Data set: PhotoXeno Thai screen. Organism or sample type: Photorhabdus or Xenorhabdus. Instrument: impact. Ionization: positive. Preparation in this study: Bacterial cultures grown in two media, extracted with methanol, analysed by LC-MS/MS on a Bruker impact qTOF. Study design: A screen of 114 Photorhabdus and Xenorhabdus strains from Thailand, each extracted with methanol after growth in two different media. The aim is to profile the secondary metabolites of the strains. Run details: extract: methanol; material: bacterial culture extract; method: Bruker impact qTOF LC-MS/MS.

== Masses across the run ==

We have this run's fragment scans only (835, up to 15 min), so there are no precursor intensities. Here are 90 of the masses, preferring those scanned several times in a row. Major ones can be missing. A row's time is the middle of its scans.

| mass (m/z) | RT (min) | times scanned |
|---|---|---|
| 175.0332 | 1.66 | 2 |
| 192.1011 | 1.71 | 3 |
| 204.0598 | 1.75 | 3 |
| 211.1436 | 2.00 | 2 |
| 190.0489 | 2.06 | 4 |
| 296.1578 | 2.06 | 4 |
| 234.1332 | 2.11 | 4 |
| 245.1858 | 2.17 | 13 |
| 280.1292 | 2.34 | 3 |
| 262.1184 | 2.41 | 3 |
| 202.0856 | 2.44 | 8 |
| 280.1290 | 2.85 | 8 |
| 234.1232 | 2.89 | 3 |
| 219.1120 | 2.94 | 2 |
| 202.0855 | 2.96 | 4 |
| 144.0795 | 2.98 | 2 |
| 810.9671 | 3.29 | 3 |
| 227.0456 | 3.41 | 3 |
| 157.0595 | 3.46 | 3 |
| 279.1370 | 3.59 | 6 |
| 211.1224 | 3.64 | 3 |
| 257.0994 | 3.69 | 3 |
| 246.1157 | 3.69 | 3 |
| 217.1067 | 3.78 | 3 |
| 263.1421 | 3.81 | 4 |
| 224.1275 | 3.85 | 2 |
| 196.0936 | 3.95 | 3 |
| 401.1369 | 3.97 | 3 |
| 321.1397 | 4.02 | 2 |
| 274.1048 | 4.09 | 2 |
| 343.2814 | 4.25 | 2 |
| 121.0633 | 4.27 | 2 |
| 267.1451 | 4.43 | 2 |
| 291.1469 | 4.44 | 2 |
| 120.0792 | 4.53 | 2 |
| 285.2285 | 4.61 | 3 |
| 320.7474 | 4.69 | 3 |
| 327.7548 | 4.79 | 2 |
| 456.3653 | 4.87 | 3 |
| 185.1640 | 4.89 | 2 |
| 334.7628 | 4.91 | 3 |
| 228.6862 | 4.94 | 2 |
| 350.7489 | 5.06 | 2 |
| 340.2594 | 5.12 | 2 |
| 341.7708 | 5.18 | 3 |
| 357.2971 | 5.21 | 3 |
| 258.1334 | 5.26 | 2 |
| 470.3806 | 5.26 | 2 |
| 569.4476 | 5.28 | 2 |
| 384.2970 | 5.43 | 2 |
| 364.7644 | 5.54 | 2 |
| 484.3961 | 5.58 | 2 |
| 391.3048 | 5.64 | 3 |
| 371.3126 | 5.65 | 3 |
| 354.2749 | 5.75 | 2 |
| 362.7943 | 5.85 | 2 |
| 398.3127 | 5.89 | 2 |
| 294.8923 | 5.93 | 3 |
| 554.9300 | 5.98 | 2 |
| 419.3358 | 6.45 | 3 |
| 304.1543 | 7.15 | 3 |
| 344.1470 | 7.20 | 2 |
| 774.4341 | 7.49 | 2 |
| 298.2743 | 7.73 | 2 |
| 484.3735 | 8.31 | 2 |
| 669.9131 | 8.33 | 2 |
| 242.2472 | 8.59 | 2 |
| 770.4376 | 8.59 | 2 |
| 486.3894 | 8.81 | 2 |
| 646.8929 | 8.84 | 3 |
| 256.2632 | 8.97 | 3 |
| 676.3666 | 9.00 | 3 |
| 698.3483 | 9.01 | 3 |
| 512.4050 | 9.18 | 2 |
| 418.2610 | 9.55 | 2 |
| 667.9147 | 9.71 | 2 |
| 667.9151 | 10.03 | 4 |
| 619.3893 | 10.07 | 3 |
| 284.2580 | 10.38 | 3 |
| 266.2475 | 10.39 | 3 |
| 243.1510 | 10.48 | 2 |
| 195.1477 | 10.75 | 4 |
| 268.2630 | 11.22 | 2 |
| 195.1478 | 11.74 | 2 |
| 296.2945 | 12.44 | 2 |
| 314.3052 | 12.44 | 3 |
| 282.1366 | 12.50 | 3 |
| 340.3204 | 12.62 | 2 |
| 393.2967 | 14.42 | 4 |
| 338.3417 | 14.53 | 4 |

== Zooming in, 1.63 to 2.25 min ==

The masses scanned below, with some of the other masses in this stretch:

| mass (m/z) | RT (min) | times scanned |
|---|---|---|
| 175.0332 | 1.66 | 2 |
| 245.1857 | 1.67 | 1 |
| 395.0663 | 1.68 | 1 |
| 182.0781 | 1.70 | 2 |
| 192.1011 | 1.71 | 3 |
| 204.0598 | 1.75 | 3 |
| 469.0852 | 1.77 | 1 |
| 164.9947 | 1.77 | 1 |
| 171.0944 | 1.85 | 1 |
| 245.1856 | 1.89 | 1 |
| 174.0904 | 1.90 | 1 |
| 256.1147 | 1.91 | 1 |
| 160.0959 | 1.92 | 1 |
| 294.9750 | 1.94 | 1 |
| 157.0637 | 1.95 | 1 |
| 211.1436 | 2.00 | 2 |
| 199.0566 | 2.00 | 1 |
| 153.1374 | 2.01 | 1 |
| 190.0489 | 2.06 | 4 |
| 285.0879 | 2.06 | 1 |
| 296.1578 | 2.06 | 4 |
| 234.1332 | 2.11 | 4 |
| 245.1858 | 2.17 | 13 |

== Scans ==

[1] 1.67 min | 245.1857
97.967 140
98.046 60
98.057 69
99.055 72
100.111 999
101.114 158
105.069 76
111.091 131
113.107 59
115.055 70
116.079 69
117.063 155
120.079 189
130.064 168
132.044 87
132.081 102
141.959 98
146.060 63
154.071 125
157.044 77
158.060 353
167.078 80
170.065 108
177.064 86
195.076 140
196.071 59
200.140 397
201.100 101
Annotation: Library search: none. Formula: undetermined. Small ions: 117.063 C4H9N2O2+, 113.107 C6H13N2+, 100.111 C6H14N+.

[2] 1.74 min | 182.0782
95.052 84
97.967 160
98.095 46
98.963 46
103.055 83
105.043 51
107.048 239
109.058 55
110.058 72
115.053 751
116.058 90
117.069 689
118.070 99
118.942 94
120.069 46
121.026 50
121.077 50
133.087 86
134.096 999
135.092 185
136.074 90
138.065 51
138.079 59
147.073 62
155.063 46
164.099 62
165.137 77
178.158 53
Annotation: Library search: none. Tentative formulas, best first: C9H12NO3+, score 0.56. Top candidate: [M+H]+ of C9H11NO3. If C9H12NO3+: peaks explained: 136.074 C8H10NO+, 110.058 C6H8NO+, 107.048 C7H7O+, 103.055 C8H7+, 98.095 C6H12N+. Neutral losses: C2H5NO2 to 107.048.

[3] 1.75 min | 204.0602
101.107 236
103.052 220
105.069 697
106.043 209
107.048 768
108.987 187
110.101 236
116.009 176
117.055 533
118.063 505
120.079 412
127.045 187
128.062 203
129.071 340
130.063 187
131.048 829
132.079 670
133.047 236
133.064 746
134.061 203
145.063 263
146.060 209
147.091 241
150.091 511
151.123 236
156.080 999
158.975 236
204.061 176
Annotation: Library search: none. Formula: undetermined.

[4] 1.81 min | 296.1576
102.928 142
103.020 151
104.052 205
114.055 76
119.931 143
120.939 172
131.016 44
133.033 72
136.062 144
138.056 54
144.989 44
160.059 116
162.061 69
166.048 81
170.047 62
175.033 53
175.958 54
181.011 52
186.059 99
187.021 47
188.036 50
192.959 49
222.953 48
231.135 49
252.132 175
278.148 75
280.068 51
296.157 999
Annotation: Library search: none. Formula: undetermined. Neutral losses: H2O to 278.148.

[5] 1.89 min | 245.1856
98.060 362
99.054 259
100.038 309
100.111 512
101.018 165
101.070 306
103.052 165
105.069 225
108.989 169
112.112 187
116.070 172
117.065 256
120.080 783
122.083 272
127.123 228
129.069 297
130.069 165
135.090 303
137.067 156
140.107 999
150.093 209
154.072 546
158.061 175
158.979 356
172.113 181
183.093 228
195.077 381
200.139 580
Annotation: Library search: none. Tentative formulas, best first: C12H25N2O3+, score 0.12. Small ions: 127.123 C7H15N2+, 116.070 C5H10NO2+, 112.112 C7H14N+, 101.070 C4H9N2O+, 100.111 C6H14N+.

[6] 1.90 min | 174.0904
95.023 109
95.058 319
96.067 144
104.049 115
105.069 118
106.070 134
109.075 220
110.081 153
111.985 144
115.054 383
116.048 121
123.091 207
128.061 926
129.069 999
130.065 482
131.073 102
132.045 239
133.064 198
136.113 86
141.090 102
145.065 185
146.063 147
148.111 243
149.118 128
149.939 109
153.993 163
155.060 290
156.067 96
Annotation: Likely formula C11H11NO ([M+H]+, ion C11H12NO+).
Peak formulas, by exact mass: m/z 145.065 C10H9O+ (loss of CH3N) | m/z 133.064 C9H9O+ (loss of C2H3N) | m/z 132.045 C8H6NO+ (loss of C3H6) | m/z 130.065 C9H8N+ (loss of C2H4O) | m/z 129.069 C10H9+ (loss of CH3NO) | m/z 116.048 C8H6N+ (loss of C3H6O) | m/z 115.054 C9H7+ (loss of C2H5NO) | m/z 105.069 C8H9+ (loss of C3H3NO) | m/z 104.049 C7H6N+ (loss of C4H6O)

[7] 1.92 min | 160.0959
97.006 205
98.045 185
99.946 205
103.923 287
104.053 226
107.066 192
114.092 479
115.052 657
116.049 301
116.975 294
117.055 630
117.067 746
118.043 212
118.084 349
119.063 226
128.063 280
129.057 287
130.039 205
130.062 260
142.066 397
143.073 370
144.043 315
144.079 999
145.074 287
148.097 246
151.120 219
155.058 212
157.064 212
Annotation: Best ion formula, uncertain: C7H14NO3+. Much of the strong signal is not assigned to this ion.

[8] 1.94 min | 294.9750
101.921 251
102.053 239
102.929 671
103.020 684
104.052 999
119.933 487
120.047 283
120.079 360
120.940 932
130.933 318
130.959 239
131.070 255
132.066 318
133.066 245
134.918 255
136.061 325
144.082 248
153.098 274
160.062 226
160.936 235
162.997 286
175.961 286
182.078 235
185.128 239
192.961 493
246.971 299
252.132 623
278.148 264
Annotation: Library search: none. Formula: undetermined. Neutral losses: CH4S to 246.971.

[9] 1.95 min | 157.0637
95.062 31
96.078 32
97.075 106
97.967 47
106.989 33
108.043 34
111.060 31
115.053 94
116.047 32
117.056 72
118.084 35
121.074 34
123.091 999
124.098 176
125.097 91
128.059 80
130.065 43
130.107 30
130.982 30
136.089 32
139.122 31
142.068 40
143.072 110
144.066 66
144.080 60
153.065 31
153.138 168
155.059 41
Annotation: Best ion formula, uncertain: C11H9O+. Another ion of the same compound would help confirm this. Much of the strong signal is not assigned to this ion.

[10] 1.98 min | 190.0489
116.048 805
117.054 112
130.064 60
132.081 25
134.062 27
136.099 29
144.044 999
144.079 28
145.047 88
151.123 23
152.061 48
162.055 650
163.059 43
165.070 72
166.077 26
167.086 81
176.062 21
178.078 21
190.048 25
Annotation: Likely Kynurenic acid, O=C(O)c1cc(=O)c2ccccc2[nH]1 (C10H7NO3, [M+H]+).
Chance of each structure for C10H7NO3 [M+H]+: 0.75 Kynurenic acid, O=C(O)c1cc(=O)c2ccccc2[nH]1 | 0.05 8-hydroxy-2-quinolinecarboxylic acid, O=C(O)c1ccc2cccc(O)c2n1 | 0.20 something else
Peak formulas, by exact mass: m/z 190.048 C10H8NO3+ (precursor) | m/z 162.055 C9H8NO2+ (loss of CO) | m/z 144.044 C9H6NO+ (loss of CH2O2) | m/z 116.048 C8H6N+ (loss of C2H2O3)

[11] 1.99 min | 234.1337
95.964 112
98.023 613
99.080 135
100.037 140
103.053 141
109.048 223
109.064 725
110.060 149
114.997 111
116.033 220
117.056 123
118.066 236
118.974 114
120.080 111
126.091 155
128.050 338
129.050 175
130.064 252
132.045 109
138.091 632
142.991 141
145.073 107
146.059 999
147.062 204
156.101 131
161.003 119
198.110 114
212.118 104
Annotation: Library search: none. Tentative formulas, best first: C10H20NO5+, score 0.23. Small ions: 116.033 C4H6NO3+.

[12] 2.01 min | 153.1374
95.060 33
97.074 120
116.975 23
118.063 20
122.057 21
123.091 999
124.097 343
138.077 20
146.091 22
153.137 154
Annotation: Composition C9H17N2+; not identified further. Likely class: Azoles.
Peak formulas, by exact mass: m/z 153.137 C9H17N2+ (precursor) | m/z 123.091 C7H11N2+ (loss of C2H6) | m/z 97.074 C5H9N2+ (loss of C4H8)

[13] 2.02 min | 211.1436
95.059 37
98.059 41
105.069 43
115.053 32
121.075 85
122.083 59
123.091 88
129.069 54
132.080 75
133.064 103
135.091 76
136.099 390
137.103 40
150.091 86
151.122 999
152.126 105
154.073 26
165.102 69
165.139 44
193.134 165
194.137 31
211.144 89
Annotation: Likely formula C11H18N2O2 ([M+H]+, ion C11H19N2O2+).
Peak formulas, by exact mass: m/z 211.144 C11H19N2O2+ (precursor) | m/z 193.134 C11H17N2O+ (loss of H2O) | m/z 165.139 C10H17N2+ (loss of CH2O2) | m/z 165.102 C9H13N2O+ (loss of C2H6O) | m/z 151.122 C9H15N2+ (loss of C2H4O2) | m/z 150.091 C9H12NO+ (loss of C2H7NO) | m/z 135.091 C8H11N2+ (loss of C3H8O2) | m/z 133.064 C9H9O+ | m/z 132.080 C9H10N+ | m/z 129.069 C10H9+ | m/z 123.091 C7H11N2+ (loss of C4H8O2) | m/z 121.075 C7H9N2+ (loss of C4H10O2) | m/z 105.069 C8H9+ (loss of C3H10N2O2) | m/z 98.059 C5H8NO+ (loss of C6H11NO)

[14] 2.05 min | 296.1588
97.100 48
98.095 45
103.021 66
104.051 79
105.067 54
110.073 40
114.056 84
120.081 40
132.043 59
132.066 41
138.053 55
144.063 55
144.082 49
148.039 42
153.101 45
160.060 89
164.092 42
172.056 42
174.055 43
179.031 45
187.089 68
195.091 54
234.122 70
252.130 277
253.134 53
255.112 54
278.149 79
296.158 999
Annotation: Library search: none. Tentative formulas, best first: C14H22N3O4+, score 0.63. Top candidate: [M+H]+ of C14H21N3O4. If C14H22N3O4+: assigned product ions: 278.149 C14H20N3O3+, 252.130 C12H18N3O3+, 234.122 C12H16N3O2+, 195.091 C13H11N2+, 164.092 C6H14NO4+, 160.060 C6H10NO4+, 153.101 C8H13N2O+, 148.039 C8H6NO2+, 144.082 C10H10N+, 144.063 C6H10NO3+, 138.053 C7H8NO2+, 132.066 C5H10NO3+, 132.043 C8H6NO+, 120.081 C8H10N+, 114.056 C5H8NO2+, 105.067 C3H9N2O2+, 98.095 C6H12N+, 97.100 C7H13+. Neutral losses: H2O to 278.149.

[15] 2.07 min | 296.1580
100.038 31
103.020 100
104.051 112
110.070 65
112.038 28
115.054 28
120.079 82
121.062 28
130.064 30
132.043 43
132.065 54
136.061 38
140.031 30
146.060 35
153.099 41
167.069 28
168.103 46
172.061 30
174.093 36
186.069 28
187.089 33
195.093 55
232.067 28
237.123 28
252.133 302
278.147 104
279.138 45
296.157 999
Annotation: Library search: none. Formula: undetermined. Neutral losses: H2O to 278.147. Small ions: 132.065 C5H10NO3+.

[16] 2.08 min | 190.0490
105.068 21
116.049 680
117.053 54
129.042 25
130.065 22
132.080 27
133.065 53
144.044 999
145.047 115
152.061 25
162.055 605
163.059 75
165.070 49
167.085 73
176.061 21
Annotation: Likely Kynurenic acid, O=C(O)c1cc(=O)c2ccccc2[nH]1 (C10H7NO3, [M+H]+). Likely class: Quinolines and derivatives.
Chance of each structure for C10H7NO3 [M+H]+: 0.75 Kynurenic acid, O=C(O)c1cc(=O)c2ccccc2[nH]1 | 0.05 8-hydroxy-2-quinolinecarboxylic acid, O=C(O)c1ccc2cccc(O)c2n1 | 0.20 something else
Peak formulas, by exact mass: m/z 162.055 C9H8NO2+ (loss of CO) | m/z 144.044 C9H6NO+ (loss of CH2O2) | m/z 116.049 C8H6N+ (loss of C2H2O3)

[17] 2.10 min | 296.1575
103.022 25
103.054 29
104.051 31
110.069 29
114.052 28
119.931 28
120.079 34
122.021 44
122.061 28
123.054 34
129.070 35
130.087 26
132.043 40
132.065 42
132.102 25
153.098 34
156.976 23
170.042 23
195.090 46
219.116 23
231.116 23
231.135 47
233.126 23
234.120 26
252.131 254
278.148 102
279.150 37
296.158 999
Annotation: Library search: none. Tentative formulas, best first: C14H22N3O4+, score 0.75. Top candidate: [M+H]+ of C14H21N3O4. If C14H22N3O4+: assigned ions: 278.148 C14H20N3O3+, 252.131 C12H18N3O3+, 234.120 C12H16N3O2+, 233.126 C13H17N2O2+, 195.090 C13H11N2+, 170.042 C7H8NO4+, 132.102 C6H14NO2+, 132.065 C5H10NO3+, 132.043 C8H6NO+, 130.087 C6H12NO2+, 129.070 C10H9+, 123.054 C6H7N2O+, 122.061 C7H8NO+, 120.079 C8H10N+, 114.052 C5H8NO2+, 110.069 C5H8N3+, 103.054 C8H7+. Neutral losses: H2O to 278.148.

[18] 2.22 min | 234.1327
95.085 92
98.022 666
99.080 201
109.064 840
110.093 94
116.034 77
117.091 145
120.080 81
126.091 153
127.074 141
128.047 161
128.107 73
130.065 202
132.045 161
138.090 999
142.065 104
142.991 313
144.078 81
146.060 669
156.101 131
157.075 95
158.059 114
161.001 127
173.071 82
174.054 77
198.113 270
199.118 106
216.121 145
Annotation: Likely formula C10H19NO5 ([M+H]+, ion C10H20NO5+).
Chance of each structure for C10H19NO5 [M+H]+: 0.23 CC(O)C(C)(C)C(O)C(=O)NCCC(=O)O | 0.77 something else
Peak formulas, by exact mass: m/z 216.121 C10H18NO4+ (loss of H2O) | m/z 198.113 C10H16NO3+ (loss of 2 H2O) | m/z 156.101 C8H14NO2+ (loss of C2H6O3) | m/z 146.060 C9H8NO+ | m/z 144.078 C10H10N+ | m/z 138.090 C8H12NO+ | m/z 132.045 C8H6NO+ | m/z 130.065 C9H8N+ | m/z 128.107 C7H14NO+ (loss of C3H6O4) | m/z 128.047 C9H6N+ | m/z 127.074 C7H11O2+ (loss of C3H9NO3) | m/z 126.091 C7H12NO+ (loss of C3H8O4) | m/z 120.080 C8H10N+ | m/z 117.091 C6H13O2+ (loss of C4H7NO3) | m/z 116.034 C4H6NO3+ (loss of C6H14O2) | m/z 109.064 C7H9O+ | m/z 99.080 C6H11O+ (loss of C4H9NO4) | m/z 98.022 C4H4NO2+ | m/z 95.085 C7H11+ (loss of C3H9NO5)

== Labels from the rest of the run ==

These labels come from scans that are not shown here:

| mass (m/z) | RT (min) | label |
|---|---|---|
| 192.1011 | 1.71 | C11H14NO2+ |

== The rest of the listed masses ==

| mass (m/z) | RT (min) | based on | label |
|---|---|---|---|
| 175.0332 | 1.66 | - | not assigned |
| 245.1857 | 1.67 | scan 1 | not assigned |
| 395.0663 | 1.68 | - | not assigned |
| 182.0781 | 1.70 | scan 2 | not assigned |
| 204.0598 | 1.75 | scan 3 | not assigned |
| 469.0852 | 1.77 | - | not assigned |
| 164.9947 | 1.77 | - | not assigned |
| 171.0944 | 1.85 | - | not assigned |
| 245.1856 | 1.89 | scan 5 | not assigned |
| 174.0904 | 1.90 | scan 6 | probably C11H11NO [M+H]+ |
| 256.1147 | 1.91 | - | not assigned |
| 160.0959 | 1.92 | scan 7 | tentatively C7H14NO3+ (the spectrum may be mixed) |
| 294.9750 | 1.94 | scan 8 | not assigned |
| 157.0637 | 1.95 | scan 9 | tentatively C11H9O+ (the spectrum may be mixed) |
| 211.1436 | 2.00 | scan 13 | probably C11H18N2O2 [M+H]+ |
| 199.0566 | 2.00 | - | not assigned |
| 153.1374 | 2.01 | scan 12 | C9H17N2+ |
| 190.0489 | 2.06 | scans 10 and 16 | likely Kynurenic acid, C10H7NO3 [M+H]+ |
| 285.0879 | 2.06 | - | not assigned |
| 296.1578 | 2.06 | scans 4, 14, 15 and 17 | not assigned |
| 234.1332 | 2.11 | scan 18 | probably C10H19NO5 [M+H]+ |
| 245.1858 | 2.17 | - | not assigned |